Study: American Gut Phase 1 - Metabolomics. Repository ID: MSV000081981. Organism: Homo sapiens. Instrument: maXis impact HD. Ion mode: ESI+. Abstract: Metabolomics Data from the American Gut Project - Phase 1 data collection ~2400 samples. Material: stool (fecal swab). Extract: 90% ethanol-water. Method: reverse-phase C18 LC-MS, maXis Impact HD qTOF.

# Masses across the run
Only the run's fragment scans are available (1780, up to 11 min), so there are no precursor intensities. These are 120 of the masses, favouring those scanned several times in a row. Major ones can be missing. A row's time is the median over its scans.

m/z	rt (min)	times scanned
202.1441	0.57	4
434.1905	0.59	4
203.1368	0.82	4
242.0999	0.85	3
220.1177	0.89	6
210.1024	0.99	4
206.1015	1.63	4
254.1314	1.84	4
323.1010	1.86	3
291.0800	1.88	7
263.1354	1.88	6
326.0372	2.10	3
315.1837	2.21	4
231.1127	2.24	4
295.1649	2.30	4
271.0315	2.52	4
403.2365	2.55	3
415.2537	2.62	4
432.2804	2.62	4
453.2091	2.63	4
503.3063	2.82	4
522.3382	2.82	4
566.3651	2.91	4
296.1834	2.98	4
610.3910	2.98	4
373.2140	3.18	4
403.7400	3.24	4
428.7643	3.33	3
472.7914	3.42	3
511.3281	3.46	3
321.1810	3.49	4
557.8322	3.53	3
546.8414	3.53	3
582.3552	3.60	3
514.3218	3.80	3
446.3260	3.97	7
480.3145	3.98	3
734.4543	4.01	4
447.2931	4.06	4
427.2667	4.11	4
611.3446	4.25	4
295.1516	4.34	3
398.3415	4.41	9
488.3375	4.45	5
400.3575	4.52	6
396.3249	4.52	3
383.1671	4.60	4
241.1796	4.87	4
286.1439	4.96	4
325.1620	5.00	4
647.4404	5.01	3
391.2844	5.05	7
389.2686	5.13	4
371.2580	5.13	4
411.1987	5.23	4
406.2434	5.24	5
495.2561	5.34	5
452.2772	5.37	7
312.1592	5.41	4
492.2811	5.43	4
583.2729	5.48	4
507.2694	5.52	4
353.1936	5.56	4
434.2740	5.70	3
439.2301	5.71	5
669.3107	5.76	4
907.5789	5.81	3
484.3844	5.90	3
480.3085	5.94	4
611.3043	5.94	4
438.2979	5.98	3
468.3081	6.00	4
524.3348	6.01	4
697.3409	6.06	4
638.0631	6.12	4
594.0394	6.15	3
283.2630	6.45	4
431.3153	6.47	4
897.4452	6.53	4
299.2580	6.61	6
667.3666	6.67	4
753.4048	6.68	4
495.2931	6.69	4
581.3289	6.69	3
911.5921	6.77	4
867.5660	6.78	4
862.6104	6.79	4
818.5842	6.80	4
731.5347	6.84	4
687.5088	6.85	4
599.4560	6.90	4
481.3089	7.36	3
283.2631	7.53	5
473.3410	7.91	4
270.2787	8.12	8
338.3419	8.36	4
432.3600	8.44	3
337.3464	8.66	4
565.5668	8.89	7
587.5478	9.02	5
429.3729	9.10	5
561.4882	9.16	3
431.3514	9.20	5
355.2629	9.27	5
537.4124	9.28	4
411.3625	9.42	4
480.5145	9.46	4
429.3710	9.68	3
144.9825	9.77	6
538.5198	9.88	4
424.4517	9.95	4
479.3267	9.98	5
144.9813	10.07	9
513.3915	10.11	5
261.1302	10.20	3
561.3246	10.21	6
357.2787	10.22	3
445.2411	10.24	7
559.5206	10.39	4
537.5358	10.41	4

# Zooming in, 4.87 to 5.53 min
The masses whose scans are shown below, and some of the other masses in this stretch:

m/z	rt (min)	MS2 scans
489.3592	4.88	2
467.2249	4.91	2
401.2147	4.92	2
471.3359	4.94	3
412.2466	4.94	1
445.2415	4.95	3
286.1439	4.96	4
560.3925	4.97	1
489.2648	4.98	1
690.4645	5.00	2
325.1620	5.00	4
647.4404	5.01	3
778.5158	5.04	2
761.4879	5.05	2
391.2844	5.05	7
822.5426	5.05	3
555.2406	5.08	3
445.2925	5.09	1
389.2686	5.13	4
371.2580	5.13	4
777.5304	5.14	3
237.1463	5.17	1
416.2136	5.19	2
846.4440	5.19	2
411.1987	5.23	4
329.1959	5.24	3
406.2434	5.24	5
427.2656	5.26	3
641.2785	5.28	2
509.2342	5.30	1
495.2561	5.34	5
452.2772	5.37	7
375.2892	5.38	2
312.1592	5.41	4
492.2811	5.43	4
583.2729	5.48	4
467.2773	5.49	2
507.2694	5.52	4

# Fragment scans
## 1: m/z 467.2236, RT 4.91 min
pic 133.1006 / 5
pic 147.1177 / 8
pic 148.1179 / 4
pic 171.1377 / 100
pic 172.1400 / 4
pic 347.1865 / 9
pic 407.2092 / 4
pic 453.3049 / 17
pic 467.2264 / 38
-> Ion formula probably C22H36NaO9+. A better scan would help confirm this. Estimated probability 0.79.
Peaks: 133.1006 C10H13+ | 171.1377 C10H19O2+ | 467.2264 C22H36NaO9+ (precursor)

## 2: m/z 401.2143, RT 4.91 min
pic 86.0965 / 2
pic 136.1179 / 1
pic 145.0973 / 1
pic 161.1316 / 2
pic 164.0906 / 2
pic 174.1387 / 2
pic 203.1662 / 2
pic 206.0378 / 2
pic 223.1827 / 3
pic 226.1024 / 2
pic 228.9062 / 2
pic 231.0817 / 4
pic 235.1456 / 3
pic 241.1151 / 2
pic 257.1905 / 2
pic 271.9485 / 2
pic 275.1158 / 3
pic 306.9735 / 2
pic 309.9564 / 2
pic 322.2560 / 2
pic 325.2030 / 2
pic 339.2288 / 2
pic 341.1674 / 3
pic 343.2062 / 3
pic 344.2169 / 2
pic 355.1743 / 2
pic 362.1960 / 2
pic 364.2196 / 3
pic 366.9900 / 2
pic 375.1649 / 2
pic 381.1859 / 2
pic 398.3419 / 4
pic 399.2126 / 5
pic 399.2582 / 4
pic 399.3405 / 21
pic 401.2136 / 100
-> Ion formula C18H34NaO8+; adduct and structure open. A better scan would help confirm this.

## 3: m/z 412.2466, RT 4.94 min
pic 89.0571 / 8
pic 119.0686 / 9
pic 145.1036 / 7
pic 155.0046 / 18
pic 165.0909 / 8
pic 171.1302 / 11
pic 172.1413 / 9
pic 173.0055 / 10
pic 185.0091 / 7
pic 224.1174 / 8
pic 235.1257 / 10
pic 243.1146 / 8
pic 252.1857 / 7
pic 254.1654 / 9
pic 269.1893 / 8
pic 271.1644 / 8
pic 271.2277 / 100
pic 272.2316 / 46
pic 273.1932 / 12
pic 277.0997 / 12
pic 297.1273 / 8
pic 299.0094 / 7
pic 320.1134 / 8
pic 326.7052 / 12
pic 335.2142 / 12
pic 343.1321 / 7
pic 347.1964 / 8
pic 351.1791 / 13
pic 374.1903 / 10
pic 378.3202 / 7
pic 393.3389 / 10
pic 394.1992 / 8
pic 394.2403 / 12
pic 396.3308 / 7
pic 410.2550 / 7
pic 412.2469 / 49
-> Ion formula probably C18H39NO7P+.

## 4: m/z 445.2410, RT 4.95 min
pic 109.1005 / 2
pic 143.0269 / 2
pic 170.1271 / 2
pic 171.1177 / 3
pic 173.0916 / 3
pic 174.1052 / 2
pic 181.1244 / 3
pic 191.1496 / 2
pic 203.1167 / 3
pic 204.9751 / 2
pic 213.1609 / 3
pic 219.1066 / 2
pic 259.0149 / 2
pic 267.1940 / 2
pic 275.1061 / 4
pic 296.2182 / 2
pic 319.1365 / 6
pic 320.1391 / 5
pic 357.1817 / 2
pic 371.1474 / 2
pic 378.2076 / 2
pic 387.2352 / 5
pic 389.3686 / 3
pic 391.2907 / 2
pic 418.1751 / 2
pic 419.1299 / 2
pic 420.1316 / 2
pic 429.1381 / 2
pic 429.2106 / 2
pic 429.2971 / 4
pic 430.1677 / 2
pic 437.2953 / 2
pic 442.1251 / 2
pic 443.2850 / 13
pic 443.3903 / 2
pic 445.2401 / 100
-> Ion formula probably C20H38NaO9+. A better scan would help confirm this.

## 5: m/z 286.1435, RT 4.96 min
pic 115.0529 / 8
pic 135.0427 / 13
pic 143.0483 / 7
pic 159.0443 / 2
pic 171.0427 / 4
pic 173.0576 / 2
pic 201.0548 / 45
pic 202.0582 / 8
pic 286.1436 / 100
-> Ion formula C17H20NO3+; adduct and structure open. A better scan would help confirm this. Estimated probability 0.98.
Peaks: 115.0529 C9H7+ | 135.0427 C8H7O2+ | 143.0483 C10H7O+ | 159.0443 C10H7O2+ | 171.0427 C11H7O2+ | 201.0548 C12H9O3+ (loss of C5H11N) | 286.1436 C17H20NO3+ (precursor)

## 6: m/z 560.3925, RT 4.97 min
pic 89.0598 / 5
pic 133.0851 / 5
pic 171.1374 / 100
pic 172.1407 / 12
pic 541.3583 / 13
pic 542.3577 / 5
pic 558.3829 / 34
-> Low-mass fragments fit 171.1374 C10H19O2+, 133.0851 C6H13O3+, 89.0598 C4H9O2+.

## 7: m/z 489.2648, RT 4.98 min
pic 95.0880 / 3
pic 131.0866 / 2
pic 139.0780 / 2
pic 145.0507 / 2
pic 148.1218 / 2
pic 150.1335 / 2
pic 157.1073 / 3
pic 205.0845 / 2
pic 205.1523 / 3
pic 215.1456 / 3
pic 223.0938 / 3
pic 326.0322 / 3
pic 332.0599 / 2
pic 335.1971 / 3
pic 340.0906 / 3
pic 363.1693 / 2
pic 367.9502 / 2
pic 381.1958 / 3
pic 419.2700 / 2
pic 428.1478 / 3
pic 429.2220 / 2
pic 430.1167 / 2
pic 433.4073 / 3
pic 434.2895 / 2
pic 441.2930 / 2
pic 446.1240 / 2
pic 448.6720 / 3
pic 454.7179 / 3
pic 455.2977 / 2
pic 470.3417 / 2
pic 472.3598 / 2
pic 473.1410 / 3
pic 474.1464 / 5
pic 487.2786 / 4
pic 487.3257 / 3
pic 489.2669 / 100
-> Ion formula probably C22H42NaO10+. A better scan would help confirm this.

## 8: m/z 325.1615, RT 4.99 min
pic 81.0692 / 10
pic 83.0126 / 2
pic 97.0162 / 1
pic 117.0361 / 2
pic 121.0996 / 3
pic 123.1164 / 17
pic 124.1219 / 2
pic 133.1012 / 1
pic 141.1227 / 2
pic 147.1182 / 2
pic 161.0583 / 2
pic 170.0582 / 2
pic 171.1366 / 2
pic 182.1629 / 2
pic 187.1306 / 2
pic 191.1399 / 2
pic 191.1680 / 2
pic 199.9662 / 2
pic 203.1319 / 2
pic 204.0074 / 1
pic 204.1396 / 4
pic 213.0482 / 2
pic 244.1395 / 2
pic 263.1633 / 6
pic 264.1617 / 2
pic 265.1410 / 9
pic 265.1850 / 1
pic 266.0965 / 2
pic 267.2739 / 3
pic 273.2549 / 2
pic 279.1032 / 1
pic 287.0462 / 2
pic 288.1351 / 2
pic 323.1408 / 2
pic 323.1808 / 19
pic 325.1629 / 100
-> Ion formula probably C15H26NaO6+. A better scan would help confirm this.

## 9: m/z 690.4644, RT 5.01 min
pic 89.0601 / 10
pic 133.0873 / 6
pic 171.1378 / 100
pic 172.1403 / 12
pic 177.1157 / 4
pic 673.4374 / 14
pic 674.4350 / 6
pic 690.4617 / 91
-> [M+NH4]+ of C32H64O14, probably CCCCCCCC(=O)OCCOCCOCCOCCOCCOCCOCCOCCOCCOCCOCCOCCO. Estimated probability 0.77. Class: Fatty Acyls.
Peaks: 89.0601 C4H9O2+ (piece *CCOCCO) | 171.1378 C10H19O2+ (piece *CCOC(=O)CCCCCCC) | 690.4617 C32H68NO14+ (precursor)
Chance of each structure for C32H64O14 [M+NH4]+: CCCCCCCC(=O)OCCOCCOCCOCCOCCOCCOCCOCCOCCOCCOCCOCCO: 0.77 | other: 0.23

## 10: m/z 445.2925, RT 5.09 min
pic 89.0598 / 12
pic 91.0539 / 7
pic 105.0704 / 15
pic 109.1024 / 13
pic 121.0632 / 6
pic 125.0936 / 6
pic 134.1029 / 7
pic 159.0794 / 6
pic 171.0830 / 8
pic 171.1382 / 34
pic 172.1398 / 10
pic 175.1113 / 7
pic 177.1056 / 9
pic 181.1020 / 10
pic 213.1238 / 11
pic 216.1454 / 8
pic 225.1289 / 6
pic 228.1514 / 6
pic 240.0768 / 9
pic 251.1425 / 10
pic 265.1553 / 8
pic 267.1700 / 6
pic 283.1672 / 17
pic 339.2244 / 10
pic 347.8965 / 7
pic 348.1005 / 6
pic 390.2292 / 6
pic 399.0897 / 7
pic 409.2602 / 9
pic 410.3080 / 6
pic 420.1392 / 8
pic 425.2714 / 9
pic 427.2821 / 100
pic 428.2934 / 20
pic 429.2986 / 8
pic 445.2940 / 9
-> Low-mass fragments fit 91.0539 C7H7+, 89.0598 C4H9O2+.

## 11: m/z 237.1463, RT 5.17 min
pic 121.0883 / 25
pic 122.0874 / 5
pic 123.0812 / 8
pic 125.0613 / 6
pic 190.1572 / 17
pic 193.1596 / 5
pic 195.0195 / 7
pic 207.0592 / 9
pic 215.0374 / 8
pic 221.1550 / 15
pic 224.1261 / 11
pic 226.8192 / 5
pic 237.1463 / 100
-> Ion formula C12H22NaO3+; adduct and structure open. Another ion of the same compound would help confirm this.

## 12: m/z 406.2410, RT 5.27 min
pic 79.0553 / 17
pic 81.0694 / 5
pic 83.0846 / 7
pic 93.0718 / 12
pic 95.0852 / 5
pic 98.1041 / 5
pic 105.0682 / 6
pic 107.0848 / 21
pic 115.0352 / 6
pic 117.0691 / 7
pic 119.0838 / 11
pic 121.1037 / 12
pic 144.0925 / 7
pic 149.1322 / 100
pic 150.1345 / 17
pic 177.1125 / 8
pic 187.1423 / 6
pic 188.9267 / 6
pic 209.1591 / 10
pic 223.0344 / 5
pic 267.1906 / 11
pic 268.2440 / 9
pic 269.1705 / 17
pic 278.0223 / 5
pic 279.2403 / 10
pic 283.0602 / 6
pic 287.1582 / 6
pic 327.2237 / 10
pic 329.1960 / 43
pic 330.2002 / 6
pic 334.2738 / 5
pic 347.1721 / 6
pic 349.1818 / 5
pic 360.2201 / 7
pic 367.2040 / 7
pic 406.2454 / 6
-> Ion formula probably C23H36NO3S+.

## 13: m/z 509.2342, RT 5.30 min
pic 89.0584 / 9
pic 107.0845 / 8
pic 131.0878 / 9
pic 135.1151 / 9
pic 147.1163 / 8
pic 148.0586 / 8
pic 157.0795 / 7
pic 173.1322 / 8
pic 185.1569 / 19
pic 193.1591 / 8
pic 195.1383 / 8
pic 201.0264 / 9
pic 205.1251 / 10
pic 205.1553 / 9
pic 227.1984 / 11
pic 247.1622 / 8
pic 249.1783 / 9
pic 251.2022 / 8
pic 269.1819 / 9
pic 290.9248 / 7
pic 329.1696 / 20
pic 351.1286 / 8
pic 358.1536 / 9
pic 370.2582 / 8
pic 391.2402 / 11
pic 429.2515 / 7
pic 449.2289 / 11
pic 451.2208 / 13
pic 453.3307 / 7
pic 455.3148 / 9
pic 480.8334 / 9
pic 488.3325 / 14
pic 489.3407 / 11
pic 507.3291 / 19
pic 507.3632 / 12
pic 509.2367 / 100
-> Ion formula probably C24H38NaO10+. A better scan would help confirm this.

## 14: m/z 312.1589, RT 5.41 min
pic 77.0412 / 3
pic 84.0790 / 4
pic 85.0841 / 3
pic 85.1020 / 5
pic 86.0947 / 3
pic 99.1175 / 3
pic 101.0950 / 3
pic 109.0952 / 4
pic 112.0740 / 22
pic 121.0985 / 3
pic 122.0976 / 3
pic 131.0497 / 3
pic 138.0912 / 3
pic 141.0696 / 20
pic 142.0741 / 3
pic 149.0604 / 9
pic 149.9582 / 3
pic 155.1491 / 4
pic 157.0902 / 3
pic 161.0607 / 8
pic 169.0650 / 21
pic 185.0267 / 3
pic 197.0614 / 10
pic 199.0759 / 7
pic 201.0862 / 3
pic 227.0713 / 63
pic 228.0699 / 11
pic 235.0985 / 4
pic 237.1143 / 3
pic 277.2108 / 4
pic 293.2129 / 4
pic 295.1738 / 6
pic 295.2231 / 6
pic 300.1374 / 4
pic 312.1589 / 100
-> Ion formula C19H22NO3+; adduct and structure open. A better scan would help confirm this.

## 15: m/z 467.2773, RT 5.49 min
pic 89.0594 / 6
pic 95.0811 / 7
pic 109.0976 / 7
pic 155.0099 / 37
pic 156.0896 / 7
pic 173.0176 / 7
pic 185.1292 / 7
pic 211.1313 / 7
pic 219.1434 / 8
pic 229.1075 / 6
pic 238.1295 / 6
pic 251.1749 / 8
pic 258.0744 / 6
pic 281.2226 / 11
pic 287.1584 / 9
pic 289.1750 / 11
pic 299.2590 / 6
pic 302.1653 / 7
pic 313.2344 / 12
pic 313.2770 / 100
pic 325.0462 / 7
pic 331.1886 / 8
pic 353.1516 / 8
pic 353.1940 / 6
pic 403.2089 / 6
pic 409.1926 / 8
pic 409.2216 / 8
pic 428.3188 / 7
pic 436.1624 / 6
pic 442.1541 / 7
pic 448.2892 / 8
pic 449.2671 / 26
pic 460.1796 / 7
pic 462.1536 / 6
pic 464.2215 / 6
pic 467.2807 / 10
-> Ion formula probably C22H44O8P+.

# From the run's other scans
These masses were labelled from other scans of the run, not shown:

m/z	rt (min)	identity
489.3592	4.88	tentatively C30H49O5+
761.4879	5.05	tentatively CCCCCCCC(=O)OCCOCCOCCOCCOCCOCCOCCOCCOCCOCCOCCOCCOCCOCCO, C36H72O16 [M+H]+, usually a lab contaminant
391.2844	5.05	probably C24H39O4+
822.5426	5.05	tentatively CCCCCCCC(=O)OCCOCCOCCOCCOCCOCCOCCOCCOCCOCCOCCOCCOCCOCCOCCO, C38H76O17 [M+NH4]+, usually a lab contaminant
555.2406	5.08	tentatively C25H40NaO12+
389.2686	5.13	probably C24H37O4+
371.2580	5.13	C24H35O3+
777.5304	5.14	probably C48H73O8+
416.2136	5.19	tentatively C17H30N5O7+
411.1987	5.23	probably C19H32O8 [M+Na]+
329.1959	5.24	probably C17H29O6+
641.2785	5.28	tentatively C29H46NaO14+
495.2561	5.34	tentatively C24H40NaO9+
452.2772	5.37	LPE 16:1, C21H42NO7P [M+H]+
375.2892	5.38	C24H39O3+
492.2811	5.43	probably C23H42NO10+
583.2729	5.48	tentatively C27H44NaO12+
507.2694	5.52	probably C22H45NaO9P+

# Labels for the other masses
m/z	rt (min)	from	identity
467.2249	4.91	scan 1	tentatively C22H36NaO9+
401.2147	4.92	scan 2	probably C18H34NaO8+
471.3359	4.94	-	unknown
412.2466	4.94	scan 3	tentatively C18H39NO7P+
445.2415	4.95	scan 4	tentatively C20H38NaO9+
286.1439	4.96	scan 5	probably C17H20NO3+
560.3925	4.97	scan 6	unknown
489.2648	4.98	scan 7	tentatively C22H42NaO10+
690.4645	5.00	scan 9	likely CCCCCCCC(=O)OCCOCCOCCOCCOCCOCCOCCOCCOCCOCCOCCOCCO, C32H64O14 [M+NH4]+, usually a lab contaminant
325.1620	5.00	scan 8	tentatively C15H26NaO6+
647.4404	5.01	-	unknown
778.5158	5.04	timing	probably [M+NH4]+ of the molecule that gives 761.4879 (C36H72O16), usually a lab contaminant
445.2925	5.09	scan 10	unknown
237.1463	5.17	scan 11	probably C12H22NaO3+
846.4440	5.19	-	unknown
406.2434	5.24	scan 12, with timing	tentatively C23H36NO3S+, though it may just be [M+NH4]+ of the molecule that gives 411.1987 (C19H32O8)
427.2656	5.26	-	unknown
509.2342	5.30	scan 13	tentatively C24H38NaO10+
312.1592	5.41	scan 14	probably C19H22NO3+
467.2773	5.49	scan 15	tentatively C22H44O8P+

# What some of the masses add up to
- At 5.05 min, 2 masses probably come from one molecule, tentatively CCCCCCCC(=O)OCCOCCOCCOCCOCCOCCOCCOCCOCCOCCOCCOCCOCCOCCO (C36H72O16), usually a lab contaminant: 761.4879 [M+H]+ and 778.5158 [M+NH4]+.